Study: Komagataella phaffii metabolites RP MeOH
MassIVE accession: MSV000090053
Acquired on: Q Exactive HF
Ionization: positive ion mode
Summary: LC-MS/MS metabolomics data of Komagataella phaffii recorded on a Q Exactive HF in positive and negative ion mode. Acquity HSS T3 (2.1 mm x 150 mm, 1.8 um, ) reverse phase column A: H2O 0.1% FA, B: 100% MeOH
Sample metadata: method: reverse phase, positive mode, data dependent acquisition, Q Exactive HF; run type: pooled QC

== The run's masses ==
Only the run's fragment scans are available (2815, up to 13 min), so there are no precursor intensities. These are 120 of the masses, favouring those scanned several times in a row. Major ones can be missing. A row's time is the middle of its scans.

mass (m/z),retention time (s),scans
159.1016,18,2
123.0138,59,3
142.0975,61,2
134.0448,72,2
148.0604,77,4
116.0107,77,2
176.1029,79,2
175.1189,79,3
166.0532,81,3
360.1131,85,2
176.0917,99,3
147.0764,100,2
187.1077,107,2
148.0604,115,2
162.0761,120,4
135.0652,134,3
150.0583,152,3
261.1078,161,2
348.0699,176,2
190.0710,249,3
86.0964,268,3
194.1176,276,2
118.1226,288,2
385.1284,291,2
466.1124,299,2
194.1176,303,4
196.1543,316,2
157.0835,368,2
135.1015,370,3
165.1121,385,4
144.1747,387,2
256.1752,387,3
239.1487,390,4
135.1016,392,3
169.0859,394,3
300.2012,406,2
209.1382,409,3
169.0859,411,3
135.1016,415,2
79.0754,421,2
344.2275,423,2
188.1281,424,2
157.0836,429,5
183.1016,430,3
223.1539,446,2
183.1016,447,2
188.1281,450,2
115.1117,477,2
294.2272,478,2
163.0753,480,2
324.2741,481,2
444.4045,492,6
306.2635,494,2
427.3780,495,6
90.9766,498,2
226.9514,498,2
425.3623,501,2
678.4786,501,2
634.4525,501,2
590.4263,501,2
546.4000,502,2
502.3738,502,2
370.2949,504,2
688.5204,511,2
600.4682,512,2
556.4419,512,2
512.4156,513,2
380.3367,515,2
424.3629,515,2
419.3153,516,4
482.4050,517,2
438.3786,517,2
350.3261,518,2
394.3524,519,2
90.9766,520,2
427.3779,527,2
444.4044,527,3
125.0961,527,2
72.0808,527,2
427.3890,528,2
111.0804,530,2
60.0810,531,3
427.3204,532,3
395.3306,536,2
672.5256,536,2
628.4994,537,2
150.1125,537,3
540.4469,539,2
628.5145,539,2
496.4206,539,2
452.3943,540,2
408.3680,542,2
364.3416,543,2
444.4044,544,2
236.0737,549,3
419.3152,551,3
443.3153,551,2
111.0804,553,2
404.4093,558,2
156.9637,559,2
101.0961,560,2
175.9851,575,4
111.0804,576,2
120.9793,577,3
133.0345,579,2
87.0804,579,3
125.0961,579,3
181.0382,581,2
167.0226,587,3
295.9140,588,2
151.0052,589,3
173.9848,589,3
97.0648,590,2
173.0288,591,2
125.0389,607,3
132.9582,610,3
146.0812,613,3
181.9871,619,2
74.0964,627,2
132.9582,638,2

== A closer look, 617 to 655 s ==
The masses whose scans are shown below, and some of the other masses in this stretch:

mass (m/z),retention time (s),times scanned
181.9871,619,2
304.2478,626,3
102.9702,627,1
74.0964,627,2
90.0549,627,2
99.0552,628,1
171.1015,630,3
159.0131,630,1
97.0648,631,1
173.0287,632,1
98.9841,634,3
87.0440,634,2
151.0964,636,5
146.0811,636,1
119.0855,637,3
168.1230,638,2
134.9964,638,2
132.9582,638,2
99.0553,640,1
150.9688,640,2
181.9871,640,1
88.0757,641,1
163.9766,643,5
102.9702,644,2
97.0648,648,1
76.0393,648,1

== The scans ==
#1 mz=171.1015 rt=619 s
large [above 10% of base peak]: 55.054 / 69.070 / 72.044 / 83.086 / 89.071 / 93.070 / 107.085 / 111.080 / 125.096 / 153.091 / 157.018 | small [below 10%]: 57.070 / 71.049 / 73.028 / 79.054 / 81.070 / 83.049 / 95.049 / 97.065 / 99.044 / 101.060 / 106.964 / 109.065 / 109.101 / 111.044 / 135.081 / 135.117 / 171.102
C9H15O3+; most likely C9H14O3 as [M+H]+. No structure assigned.

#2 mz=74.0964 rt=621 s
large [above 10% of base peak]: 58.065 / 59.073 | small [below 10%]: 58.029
C4H12N+; most likely C4H11N as [M+H]+. No structure assigned. Class: Organonitrogen compounds.
Peaks: 58.065 C3H8N+

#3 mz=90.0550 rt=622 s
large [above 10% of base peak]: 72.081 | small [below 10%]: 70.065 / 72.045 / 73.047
The ion is C3H8NO2+.

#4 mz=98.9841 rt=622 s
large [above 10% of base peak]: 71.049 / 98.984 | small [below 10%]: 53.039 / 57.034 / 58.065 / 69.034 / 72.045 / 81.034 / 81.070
Unassigned.

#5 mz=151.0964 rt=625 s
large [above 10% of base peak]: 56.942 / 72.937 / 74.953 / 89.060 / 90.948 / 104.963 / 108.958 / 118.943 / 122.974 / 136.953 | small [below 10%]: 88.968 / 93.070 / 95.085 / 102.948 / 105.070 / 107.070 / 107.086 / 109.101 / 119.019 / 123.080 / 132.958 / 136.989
C6H15O4+; most likely C6H14O4 as [M+H]+. No structure assigned. Some main peaks are unassigned, so the spectrum may be mixed.

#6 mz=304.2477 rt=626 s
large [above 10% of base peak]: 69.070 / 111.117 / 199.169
[M+NH4]+ of C16H30O4; probably 2,2,4-Trimethyl-1,3-pentadienol diisobutyrate, CC(C)C(=O)OCC(C)(C)C(OC(=O)C(C)C)C(C)C or a near isomer. Class: Carboxylic acids and derivatives.
Peaks: 69.070 C5H9+; 111.117 C8H15+; 199.169 C12H23O2+
Chance of each structure for C16H30O4 [M+NH4]+: 2,2,4-Trimethyl-1,3-pentadienol diisobutyrate, CC(C)C(=O)OCC(C)(C)C(OC(=O)C(C)C)C(C)C: 0.45; something else: 0.55

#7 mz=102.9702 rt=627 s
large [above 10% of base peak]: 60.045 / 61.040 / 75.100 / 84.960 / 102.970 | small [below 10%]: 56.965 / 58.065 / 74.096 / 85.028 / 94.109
Reads as calcium adduct ion (CaC2H2NNa+).

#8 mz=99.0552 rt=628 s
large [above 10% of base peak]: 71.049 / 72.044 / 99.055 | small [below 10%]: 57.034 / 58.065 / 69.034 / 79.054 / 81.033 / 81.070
C4H7N2O+; most likely C4H6N2O as [M+H]+. No structure assigned.

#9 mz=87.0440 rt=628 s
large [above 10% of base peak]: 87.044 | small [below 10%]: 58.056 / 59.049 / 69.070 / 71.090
C4H7O2+; most likely C4H6O2 as [M+H]+. No structure assigned.

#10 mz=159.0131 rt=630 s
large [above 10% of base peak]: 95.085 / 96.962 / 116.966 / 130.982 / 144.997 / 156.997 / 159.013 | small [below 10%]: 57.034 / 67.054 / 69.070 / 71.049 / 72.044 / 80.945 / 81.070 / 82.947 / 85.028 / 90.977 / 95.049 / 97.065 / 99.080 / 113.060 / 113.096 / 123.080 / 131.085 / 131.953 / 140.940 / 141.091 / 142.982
Likely inorganic or metal-containing ion.

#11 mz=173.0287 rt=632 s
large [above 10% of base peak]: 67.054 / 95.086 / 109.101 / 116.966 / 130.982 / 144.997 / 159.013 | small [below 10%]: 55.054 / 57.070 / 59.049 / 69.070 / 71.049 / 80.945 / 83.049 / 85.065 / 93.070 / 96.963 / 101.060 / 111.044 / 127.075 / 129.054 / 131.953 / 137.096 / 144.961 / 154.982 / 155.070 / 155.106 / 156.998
Reads as magnesium adduct ion (MgC4H6N4ONa+).

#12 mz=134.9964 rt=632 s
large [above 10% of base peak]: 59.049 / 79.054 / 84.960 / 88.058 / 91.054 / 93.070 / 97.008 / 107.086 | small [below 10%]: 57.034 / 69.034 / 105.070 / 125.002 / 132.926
Unassigned.

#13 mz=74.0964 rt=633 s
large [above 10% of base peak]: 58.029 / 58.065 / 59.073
C4H12N+; most likely C4H11N as [M+H]+. No structure assigned. Class: Organonitrogen compounds.
Peaks: 58.065 C3H8N+

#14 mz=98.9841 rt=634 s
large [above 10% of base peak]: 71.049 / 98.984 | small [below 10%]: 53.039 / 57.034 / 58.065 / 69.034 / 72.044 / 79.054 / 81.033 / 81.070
No annotation.

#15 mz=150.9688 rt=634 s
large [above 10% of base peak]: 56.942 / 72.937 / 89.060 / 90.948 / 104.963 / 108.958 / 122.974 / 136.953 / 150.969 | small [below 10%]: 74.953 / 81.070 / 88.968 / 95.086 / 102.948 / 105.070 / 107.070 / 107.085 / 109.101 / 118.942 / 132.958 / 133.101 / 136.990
Likely inorganic or metal-containing ion.

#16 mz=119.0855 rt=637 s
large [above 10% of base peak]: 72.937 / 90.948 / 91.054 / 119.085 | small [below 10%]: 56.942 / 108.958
Ranked ion formulas (unconfirmed): C9H11+, score 0.37. Losses from the precursor: C2H4 to 91.054. By mass alone: 91.054 C7H7+. Possible markers: 91.054 (benzyl or tropylium).

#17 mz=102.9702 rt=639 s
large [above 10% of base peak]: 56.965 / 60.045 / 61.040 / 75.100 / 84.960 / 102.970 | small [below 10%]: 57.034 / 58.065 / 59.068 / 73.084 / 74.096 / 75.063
Reads as calcium adduct ion (CaC2H2NNa+).

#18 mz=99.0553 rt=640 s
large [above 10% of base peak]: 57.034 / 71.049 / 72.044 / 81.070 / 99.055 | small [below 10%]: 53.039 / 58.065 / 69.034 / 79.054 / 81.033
C4H7N2O+; most likely C4H6N2O as [M+H]+. No structure assigned.

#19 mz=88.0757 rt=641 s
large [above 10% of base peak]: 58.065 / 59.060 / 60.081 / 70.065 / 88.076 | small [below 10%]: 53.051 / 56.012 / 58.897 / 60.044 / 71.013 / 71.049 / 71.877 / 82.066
C4H10NO+; most likely C4H9NO as [M+H]+. No structure assigned.

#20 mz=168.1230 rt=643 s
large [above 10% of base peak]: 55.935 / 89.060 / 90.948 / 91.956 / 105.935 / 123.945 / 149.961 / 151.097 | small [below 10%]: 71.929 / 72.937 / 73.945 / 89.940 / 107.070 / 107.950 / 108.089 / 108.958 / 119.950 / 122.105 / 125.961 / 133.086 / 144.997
[M+NH4]+ of C6H14O4; a weak lead is Triethylene glycol, OCCOCCOCCO or something close to it. Class: Organooxygen compounds.
Peaks: 89.060 C4H9O2+; 107.070 C4H11O3+; 133.086 C6H13O3+; 151.097 C6H15O4+
Chance of each structure for C6H14O4 [M+NH4]+: Triethylene glycol, OCCOCCOCCO: 0.48; something else: 0.52

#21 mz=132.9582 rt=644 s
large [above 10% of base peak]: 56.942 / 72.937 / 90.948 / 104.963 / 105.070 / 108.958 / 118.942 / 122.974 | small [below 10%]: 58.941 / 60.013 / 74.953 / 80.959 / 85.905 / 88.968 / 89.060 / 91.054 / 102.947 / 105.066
Likely inorganic or metal-containing ion.

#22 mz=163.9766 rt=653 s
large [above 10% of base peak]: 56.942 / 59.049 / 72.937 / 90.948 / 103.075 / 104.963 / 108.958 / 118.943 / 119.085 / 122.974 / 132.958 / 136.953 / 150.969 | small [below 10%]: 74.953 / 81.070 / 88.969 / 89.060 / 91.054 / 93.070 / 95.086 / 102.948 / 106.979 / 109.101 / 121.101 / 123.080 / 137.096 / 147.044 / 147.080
Likely inorganic or metal-containing ion.

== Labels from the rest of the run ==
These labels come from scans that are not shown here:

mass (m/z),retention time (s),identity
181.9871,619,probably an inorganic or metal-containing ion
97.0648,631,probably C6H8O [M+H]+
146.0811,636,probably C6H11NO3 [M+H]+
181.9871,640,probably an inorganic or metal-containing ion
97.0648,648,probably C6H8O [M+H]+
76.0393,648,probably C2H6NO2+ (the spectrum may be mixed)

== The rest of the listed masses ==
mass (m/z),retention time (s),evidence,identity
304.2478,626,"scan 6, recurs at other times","likely 2,2,4-Trimethyl-1,3-pentadienol diisobutyrate or an isomer, C16H30O4 [M+NH4]+, usually a lab contaminant (perhaps background, or a peak's tail)"
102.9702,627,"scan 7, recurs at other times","probably a calcium adduct ion (perhaps background, or a peak's tail)"
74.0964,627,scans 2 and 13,probably C4H11N [M+H]+
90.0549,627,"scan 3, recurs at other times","probably C3H8NO2+ (perhaps background, or a peak's tail)"
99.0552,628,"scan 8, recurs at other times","probably C4H6N2O [M+H]+ (perhaps background, or a peak's tail)"
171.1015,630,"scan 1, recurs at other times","probably C9H14O3 [M+H]+ (perhaps background, or a peak's tail)"
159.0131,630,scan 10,probably an inorganic or metal-containing ion
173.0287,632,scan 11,probably a magnesium adduct ion
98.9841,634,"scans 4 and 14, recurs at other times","no label (perhaps background, or a peak's tail)"
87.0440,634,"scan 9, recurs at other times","probably C4H6O2 [M+H]+ (perhaps background, or a peak's tail)"
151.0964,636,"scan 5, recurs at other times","probably C6H14O4 [M+H]+ (the spectrum may be mixed) (perhaps background, or a peak's tail)"
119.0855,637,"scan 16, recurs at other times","no label (perhaps background, or a peak's tail)"
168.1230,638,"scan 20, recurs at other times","tentatively Triethylene glycol or an isomer, C6H14O4 [M+NH4]+, usually a lab contaminant (perhaps background, or a peak's tail)"
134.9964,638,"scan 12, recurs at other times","no label (perhaps background, or a peak's tail)"
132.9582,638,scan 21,probably an inorganic or metal-containing ion
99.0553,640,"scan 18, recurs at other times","probably C4H6N2O [M+H]+ (perhaps background, or a peak's tail)"
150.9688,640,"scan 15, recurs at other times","probably an inorganic or metal-containing ion (perhaps background, or a peak's tail)"
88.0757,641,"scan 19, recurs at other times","probably C4H9NO [M+H]+ (perhaps background, or a peak's tail)"
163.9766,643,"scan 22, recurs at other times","probably an inorganic or metal-containing ion (perhaps background, or a peak's tail)"
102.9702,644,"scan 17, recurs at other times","probably a calcium adduct ion (perhaps background, or a peak's tail)"